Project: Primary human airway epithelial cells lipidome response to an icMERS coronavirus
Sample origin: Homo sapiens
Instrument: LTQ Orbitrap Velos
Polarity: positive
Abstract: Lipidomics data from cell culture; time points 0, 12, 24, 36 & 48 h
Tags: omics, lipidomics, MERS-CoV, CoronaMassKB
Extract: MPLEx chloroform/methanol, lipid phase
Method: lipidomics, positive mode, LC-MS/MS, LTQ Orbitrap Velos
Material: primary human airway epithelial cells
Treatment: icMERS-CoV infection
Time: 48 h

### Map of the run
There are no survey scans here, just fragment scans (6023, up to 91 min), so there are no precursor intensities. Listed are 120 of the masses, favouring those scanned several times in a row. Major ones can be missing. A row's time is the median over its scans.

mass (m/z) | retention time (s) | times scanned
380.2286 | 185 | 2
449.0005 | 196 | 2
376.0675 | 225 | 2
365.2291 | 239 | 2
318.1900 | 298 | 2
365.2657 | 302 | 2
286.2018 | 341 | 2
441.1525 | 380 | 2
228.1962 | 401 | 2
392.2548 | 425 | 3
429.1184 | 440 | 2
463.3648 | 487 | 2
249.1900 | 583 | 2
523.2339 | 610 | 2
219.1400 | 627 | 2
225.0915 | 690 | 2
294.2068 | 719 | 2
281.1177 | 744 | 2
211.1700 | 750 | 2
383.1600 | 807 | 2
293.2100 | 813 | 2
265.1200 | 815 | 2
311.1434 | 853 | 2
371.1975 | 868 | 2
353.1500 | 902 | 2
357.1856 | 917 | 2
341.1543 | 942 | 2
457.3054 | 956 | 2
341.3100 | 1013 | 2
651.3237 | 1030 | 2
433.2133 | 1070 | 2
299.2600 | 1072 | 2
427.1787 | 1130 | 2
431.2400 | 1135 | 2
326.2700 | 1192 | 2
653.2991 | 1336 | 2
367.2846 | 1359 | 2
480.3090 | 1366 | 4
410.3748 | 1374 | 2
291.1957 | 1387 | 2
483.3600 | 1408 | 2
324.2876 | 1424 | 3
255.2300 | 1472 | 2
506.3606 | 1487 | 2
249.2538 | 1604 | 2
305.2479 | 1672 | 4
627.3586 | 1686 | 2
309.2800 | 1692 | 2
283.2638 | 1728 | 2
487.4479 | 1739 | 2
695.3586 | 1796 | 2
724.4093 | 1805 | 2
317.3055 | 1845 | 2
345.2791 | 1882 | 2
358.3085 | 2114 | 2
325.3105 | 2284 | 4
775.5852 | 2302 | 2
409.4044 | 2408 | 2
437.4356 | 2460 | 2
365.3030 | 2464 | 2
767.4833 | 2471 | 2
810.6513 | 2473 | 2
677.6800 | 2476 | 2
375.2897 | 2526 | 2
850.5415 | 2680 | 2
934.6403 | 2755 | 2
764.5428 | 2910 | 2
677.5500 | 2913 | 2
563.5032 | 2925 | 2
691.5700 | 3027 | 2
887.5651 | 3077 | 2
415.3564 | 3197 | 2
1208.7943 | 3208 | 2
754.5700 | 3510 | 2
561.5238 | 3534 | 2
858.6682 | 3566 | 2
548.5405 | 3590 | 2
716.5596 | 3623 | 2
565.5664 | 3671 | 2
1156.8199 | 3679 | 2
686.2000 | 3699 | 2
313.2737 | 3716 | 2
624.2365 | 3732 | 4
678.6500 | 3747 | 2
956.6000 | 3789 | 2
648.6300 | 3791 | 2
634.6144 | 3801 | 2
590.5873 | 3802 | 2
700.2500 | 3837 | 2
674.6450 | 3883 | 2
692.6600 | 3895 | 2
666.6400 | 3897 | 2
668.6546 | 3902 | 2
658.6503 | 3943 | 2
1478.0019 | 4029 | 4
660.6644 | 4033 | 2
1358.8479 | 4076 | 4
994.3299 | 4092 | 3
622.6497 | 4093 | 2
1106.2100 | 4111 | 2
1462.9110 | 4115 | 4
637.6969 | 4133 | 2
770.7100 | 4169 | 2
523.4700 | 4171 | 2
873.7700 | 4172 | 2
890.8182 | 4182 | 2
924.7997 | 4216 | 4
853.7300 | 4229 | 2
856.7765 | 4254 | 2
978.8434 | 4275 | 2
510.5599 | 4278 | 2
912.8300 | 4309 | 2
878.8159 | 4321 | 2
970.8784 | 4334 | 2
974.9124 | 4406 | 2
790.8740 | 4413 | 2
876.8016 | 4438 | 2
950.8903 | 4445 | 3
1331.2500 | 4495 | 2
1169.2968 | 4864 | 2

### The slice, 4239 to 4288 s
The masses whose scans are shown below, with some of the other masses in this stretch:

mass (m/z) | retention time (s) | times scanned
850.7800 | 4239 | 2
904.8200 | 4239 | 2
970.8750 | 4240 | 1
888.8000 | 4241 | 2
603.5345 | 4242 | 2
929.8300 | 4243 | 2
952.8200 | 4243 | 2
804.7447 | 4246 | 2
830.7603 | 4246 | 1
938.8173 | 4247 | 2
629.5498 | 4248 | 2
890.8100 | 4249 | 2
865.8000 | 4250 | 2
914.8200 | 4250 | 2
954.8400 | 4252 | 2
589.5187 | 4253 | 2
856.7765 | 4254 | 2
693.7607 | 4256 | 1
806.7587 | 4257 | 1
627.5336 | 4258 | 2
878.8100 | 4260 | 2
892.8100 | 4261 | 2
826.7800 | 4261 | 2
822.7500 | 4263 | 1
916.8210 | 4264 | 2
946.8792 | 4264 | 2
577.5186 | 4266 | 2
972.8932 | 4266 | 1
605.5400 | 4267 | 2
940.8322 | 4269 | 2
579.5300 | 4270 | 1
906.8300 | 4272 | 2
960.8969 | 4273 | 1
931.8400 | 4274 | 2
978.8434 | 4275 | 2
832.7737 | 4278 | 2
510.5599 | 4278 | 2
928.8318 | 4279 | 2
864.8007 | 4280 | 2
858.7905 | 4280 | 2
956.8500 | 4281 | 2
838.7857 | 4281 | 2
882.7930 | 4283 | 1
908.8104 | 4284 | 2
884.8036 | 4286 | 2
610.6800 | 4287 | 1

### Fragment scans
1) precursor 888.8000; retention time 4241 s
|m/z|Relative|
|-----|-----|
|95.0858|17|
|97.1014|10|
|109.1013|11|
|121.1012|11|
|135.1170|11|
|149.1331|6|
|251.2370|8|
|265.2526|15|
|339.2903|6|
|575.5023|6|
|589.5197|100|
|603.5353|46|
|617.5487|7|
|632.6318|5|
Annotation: [M+NH4]+ of TG 53:3, C56H102O6 (rule-based lipid annotation). Only the total of carbons and double bonds is known.
Peak assignments: 632.6318: C42H82NO2+; 617.5487: C40H73O4+; 603.5353: C39H71O4+; 589.5197: C38H69O4+; 575.5023: C37H67O4+; 339.2903: C21H39O3+; 265.2526: C18H33O+; 251.2370: C17H31O+; 149.1331: C11H17+; 135.1170: C10H15+; 121.1012: C9H13+; 109.1013: C8H13+; 97.1014: C7H13+; 95.0858: C7H11+

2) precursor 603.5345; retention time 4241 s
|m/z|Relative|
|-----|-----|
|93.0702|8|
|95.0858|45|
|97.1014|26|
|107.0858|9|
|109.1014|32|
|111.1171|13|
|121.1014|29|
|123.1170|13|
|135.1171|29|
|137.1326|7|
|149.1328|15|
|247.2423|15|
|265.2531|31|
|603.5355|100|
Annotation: The ion is C39H71O4+.
Peak assignments: 603.5355: C39H71O4+ (precursor); 265.2531: C18H33O+; 247.2423: C18H31+; 149.1328: C11H17+; 137.1326: C10H17+; 135.1171: C10H15+; 123.1170: C9H15+; 121.1014: C9H13+; 111.1171: C8H15+; 109.1014: C8H13+; 107.0858: C8H11+; 97.1014: C7H13+; 95.0858: C7H11+; 93.0702: C7H9+

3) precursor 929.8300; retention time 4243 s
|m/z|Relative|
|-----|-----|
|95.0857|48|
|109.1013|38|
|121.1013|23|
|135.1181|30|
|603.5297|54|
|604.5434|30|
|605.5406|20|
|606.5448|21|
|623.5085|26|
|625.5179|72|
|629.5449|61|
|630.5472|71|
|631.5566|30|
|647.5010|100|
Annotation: Best ion formula, uncertain: C58H109N2O6+. Another ion of the same compound would help confirm this.
Peak assignments: 647.5010: C38H67N2O6+; 631.5566: C40H73NO4+•; 630.5472: C40H72NO4+; 629.5449: C36H73N2O6+; 625.5179: C36H69N2O6+; 606.5448: C38H72NO4+; 605.5406: C38H71NO4+•; 604.5434: C39H72O4+•; 603.5297: C34H71N2O6+; 121.1013: C9H13+; 109.1013: C8H13+; 95.0857: C7H11+

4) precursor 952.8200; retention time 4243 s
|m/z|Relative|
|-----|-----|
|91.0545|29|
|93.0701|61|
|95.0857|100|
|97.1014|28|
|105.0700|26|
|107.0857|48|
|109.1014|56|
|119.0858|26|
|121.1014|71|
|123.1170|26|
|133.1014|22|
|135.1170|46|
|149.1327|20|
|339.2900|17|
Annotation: Fragments with one fitting formula: 149.1327 C11H17+, 135.1170 C10H15+, 133.1014 C10H13+, 123.1170 C9H15+, 121.1014 C9H13+, 119.0858 C9H11+, 109.1014 C8H13+, 107.0857 C8H11+, 105.0700 C8H9+, 97.1014 C7H13+, 95.0857 C7H11+, 93.0701 C7H9+, 91.0545 C7H7+. Possible markers: 91.0545 (benzyl or tropylium). No confident formula. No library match.

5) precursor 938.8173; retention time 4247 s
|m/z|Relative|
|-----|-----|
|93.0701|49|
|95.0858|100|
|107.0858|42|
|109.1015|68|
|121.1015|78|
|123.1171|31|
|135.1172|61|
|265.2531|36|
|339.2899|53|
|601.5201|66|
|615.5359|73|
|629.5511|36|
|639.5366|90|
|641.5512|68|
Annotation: The ion is C60H108NO6+. Class: Glycerolipids.
Peak assignments: 641.5512: C42H73O4+; 639.5366: C42H71O4+; 629.5511: C41H73O4+; 615.5359: C40H71O4+; 601.5201: C39H69O4+; 339.2899: C21H39O3+; 265.2531: C18H33O+; 135.1172: C10H15+; 123.1171: C9H15+; 121.1015: C9H13+; 109.1015: C8H13+; 107.0858: C8H11+; 95.0858: C7H11+; 93.0701: C7H9+

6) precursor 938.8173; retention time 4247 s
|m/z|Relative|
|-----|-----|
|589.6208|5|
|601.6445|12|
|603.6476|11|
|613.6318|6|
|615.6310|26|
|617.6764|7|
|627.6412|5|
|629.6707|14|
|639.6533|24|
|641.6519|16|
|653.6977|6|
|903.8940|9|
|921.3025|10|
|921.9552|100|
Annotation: Best ion formula, uncertain: C60H108NO6+. Much of the strong signal is not assigned to this ion.

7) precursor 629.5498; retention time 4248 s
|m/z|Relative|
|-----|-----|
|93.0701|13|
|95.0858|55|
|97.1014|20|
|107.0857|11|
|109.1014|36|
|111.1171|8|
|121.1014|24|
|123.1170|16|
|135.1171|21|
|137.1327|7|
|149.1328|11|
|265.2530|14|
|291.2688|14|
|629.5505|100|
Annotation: Best ion formula, uncertain: C41H73O4+.
Peak assignments: 629.5505: C41H73O4+ (precursor); 291.2688: C20H35O+; 265.2530: C18H33O+; 149.1328: C11H17+; 137.1327: C10H17+; 135.1171: C10H15+; 123.1170: C9H15+; 121.1014: C9H13+; 111.1171: C8H15+; 109.1014: C8H13+; 107.0857: C8H11+; 97.1014: C7H13+; 95.0858: C7H11+; 93.0701: C7H9+

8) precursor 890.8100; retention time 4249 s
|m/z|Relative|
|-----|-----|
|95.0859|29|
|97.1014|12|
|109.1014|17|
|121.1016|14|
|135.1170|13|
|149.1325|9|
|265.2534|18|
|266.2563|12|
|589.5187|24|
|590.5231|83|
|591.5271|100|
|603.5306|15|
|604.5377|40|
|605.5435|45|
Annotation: The ion is C56H106NO6+. What was isolated is the M+2 isotope of that ion.

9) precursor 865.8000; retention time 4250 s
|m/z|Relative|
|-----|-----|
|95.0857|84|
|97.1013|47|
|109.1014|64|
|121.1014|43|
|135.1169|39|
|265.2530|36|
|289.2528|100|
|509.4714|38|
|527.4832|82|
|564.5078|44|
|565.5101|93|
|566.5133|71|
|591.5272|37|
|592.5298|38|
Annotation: Fragments with one fitting formula: 135.1169 C10H15+, 121.1014 C9H13+, 109.1014 C8H13+, 97.1013 C7H13+, 95.0857 C7H11+. No confident formula. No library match. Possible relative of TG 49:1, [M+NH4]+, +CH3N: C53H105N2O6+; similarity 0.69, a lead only.

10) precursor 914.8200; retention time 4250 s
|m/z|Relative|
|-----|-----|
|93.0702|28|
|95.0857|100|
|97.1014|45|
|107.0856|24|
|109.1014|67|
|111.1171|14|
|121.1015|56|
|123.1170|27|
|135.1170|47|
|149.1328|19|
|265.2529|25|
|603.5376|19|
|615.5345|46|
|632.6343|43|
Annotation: The ion is C58H108NO6+.
Peak assignments: 632.6343: C42H82NO2+; 615.5345: C40H71O4+; 603.5376: C39H71O4+; 265.2529: C18H33O+; 149.1328: C11H17+; 135.1170: C10H15+; 123.1170: C9H15+; 121.1015: C9H13+; 111.1171: C8H15+; 109.1014: C8H13+; 107.0856: C8H11+; 97.1014: C7H13+; 95.0857: C7H11+; 93.0702: C7H9+

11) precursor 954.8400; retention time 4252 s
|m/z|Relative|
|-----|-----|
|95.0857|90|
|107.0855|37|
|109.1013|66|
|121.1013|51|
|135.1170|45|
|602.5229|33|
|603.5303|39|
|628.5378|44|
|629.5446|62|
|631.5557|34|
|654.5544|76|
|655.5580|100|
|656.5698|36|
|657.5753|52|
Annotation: Best ion formula, uncertain: C61H110NO6+. Class: Glycerolipids. What was isolated is the M+2 isotope of that ion.

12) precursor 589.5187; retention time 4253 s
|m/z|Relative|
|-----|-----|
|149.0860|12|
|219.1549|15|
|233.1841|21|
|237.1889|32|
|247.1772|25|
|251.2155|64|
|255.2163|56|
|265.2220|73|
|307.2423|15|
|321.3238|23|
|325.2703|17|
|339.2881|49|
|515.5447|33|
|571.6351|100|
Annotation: The ion is C38H69O4+. This scan alone may not settle the call.

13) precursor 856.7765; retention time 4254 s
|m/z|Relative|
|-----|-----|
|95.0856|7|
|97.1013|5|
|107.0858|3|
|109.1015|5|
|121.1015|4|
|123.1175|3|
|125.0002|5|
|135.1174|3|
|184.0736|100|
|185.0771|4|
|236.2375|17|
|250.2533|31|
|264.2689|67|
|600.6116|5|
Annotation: Fragments with one fitting formula: 109.1015 C8H13+, 97.1013 C7H13+, 95.0856 C7H11+. No confident formula. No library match.

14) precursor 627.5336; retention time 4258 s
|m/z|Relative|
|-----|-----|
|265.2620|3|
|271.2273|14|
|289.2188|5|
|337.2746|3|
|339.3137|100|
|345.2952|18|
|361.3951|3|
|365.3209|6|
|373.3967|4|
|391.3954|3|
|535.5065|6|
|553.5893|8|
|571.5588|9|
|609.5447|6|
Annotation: The ion is C41H71O4+. This scan alone may not settle the call. Much of the strong signal is not assigned to this ion.

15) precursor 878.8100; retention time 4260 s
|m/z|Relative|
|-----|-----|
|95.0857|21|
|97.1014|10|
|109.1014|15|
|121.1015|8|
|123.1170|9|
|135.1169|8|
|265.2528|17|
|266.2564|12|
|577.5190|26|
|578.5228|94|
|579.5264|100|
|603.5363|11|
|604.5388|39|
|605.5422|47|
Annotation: Best ion formula, uncertain: C55H106NO6+. What was isolated is the M+2 isotope of that ion.

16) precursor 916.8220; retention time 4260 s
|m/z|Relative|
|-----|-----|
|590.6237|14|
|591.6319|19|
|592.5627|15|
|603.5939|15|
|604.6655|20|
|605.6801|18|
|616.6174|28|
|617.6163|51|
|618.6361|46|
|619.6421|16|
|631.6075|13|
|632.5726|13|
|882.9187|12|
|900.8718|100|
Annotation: Best ion formula, uncertain: C58H108NO6+. What was isolated is the M+2 isotope of that ion.

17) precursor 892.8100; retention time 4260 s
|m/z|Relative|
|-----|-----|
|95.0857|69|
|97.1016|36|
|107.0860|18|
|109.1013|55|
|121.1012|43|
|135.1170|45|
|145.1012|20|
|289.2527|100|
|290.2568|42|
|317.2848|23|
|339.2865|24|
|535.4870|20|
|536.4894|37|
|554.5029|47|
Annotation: Fragments with one fitting formula: 145.1012 C11H13+, 135.1170 C10H15+, 121.1012 C9H13+, 109.1013 C8H13+, 107.0860 C8H11+, 97.1016 C7H13+, 95.0857 C7H11+. No confident formula. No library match.

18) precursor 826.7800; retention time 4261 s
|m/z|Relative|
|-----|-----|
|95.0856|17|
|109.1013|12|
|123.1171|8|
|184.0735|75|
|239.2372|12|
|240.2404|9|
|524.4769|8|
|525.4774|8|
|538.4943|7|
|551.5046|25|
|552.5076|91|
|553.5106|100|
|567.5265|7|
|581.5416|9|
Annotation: Fragments with one fitting formula: 123.1171 C9H15+, 109.1013 C8H13+, 95.0856 C7H11+. No confident formula. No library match.

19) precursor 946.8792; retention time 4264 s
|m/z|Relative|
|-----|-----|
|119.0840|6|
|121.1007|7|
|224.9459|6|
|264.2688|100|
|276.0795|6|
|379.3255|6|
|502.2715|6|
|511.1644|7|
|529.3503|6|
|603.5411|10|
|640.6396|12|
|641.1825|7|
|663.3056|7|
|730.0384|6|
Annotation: The ion is C60H116NO6+. Class: Glycerolipids.
Peak assignments: 640.6396: C44H82NO+; 264.2688: C18H34N+; 121.1007: C9H13+

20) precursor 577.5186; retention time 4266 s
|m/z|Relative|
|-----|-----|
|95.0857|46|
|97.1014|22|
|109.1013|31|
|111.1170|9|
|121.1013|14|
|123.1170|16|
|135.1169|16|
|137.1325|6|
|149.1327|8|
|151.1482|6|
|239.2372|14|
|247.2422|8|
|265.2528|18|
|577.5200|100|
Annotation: The ion is C37H69O4+. Class: Glycerolipids.
Peak assignments: 577.5200: C37H69O4+ (precursor); 265.2528: C18H33O+; 247.2422: C18H31+; 239.2372: C16H31O+; 151.1482: C11H19+; 149.1327: C11H17+; 137.1325: C10H17+; 135.1169: C10H15+; 123.1170: C9H15+; 121.1013: C9H13+; 111.1170: C8H15+; 109.1013: C8H13+; 97.1014: C7H13+; 95.0857: C7H11+

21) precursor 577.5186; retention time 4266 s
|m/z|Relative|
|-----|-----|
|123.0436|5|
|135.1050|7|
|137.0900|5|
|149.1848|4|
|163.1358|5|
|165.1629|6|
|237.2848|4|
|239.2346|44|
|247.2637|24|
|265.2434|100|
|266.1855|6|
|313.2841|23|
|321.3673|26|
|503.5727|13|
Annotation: The ion is C37H69O4+. This scan alone may not settle the call.

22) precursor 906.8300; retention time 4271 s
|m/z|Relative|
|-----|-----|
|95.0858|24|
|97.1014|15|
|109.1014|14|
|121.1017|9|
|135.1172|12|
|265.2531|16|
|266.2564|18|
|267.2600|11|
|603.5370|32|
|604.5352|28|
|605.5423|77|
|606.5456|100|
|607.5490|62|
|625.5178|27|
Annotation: Fragments with one fitting formula: 135.1172 C10H15+, 121.1017 C9H13+, 109.1014 C8H13+, 97.1014 C7H13+, 95.0858 C7H11+. No confident formula. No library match.

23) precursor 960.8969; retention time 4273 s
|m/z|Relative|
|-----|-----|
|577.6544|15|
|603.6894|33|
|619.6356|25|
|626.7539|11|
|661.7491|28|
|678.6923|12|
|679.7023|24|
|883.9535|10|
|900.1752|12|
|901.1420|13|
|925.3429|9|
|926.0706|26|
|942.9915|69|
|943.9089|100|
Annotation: Best ion formula, uncertain: C61H118NO6+.

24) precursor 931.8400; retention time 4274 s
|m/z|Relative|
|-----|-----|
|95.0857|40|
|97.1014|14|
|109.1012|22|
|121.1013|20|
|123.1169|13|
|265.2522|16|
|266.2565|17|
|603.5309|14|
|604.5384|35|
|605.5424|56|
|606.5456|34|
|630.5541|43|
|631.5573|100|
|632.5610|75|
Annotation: Fragments with one fitting formula: 123.1169 C9H15+, 121.1013 C9H13+, 109.1012 C8H13+, 97.1014 C7H13+, 95.0857 C7H11+. No confident formula. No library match. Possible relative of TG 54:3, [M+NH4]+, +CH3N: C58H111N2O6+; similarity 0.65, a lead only.

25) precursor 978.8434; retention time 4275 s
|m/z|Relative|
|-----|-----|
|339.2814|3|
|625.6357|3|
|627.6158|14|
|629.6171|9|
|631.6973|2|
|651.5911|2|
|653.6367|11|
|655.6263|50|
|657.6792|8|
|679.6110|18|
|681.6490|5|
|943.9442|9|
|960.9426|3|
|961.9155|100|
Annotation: Best ion formula, uncertain: C63H112NO6+. This scan alone may not settle the call. Much of the strong signal is not assigned to this ion.

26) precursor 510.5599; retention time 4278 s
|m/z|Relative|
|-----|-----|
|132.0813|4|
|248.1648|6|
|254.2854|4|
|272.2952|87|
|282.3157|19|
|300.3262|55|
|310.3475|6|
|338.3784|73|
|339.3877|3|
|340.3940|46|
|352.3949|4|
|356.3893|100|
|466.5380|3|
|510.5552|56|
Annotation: Formula candidates: C34H72NO+ 0.74. If right, neutral C34H71NO, [M+H]+. If C34H72NO+: fragment formulas: 356.3893 C23H50NO+, 352.3949 C24H50N+, 340.3940 C23H50N+, 338.3784 C23H48N+, 310.3475 C21H44N+, 300.3262 C19H42NO+, 282.3157 C19H40N+, 272.2952 C17H38NO+. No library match.

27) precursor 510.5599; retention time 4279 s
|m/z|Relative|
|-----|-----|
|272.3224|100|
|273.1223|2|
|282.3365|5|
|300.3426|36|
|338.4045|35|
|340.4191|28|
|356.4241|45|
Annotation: The ion is C34H72NO+. This scan alone may not settle the call. Much of the strong signal is not assigned to this ion.

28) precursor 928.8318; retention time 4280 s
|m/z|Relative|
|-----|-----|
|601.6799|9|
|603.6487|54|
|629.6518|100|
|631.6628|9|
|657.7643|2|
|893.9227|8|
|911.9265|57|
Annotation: Best ion formula, uncertain: C59H110NO6+.

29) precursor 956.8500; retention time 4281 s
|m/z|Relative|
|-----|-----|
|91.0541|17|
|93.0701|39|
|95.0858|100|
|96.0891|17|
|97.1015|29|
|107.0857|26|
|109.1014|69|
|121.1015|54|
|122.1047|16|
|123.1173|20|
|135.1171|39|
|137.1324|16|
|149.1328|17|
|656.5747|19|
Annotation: Fragments with one fitting formula: 149.1328 C11H17+, 137.1324 C10H17+, 135.1171 C10H15+, 123.1173 C9H15+, 121.1015 C9H13+, 109.1014 C8H13+, 107.0857 C8H11+, 97.1015 C7H13+, 95.0858 C7H11+, 93.0701 C7H9+, 91.0541 C7H7+. Possible markers: 91.0541 (benzyl or tropylium). No confident formula. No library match.

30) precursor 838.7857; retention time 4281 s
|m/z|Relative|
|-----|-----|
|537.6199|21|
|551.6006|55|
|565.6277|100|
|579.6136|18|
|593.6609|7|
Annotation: The ion is C52H104NO6+. This scan alone may not settle the call.
Peak assignments: 593.6609: C41H85O+; 565.6277: C39H81O+

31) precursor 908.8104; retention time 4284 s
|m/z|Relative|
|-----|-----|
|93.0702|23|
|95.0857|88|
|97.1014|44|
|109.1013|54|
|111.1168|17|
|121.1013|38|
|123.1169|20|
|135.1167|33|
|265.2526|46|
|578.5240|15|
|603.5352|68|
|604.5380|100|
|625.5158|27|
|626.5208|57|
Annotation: Fragments with one fitting formula: 135.1167 C10H15+, 123.1169 C9H15+, 121.1013 C9H13+, 111.1168 C8H15+, 109.1013 C8H13+, 97.1014 C7H13+, 95.0857 C7H11+, 93.0702 C7H9+. No confident formula. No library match.

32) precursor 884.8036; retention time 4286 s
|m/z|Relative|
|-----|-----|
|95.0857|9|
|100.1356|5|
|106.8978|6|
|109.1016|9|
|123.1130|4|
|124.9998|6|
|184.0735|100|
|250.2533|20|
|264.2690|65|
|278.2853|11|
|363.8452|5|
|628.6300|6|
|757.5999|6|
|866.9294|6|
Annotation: Fragments with one fitting formula: 109.1016 C8H13+, 95.0857 C7H11+. No confident formula. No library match.

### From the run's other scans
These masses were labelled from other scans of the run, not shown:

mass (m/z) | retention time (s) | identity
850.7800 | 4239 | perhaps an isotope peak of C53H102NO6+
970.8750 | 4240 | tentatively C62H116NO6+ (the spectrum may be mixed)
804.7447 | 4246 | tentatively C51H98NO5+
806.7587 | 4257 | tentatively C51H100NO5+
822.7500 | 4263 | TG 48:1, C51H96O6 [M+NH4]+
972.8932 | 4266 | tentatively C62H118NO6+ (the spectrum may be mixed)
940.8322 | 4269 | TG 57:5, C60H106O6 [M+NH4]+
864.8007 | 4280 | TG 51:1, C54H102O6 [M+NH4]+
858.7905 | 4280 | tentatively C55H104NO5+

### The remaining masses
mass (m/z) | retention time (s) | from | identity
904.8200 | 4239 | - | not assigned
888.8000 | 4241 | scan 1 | TG 53:3, C56H102O6 [M+NH4]+
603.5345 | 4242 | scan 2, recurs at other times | C39H71O4+ (perhaps background, or a peak's tail)
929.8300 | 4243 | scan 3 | tentatively C58H109N2O6+
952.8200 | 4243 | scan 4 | not assigned
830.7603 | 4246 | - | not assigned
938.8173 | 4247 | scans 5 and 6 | C60H108NO6+
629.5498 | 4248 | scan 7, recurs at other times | tentatively C41H73O4+ (perhaps background, or a peak's tail)
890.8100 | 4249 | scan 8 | perhaps an isotope peak of C56H106NO6+
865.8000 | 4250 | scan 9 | not assigned
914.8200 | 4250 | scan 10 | C58H108NO6+
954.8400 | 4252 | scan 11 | perhaps an isotope peak of C61H110NO6+
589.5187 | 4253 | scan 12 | probably C38H69O4+
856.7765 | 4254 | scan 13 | not assigned
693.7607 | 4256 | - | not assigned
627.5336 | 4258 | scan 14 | probably C41H71O4+ (the spectrum may be mixed)
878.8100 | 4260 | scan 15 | perhaps an isotope peak of C55H106NO6+
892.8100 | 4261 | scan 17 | not assigned
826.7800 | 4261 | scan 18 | not assigned
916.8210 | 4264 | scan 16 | perhaps an isotope peak of C58H108NO6+
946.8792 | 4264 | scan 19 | C60H116NO6+
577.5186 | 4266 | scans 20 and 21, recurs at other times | C37H69O4+ (perhaps background, or a peak's tail)
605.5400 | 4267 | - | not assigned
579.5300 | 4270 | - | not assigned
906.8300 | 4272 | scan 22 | not assigned
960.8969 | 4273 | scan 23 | tentatively C61H118NO6+
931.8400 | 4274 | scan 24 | not assigned
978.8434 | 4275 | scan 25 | tentatively C63H112NO6+ (the spectrum may be mixed)
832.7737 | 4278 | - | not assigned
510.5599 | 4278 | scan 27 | probably C34H72NO+ (the spectrum may be mixed)
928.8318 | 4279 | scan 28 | tentatively C59H110NO6+
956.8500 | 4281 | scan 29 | not assigned
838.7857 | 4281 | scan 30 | probably C52H104NO6+
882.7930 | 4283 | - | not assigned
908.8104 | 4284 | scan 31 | not assigned
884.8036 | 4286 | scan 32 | not assigned
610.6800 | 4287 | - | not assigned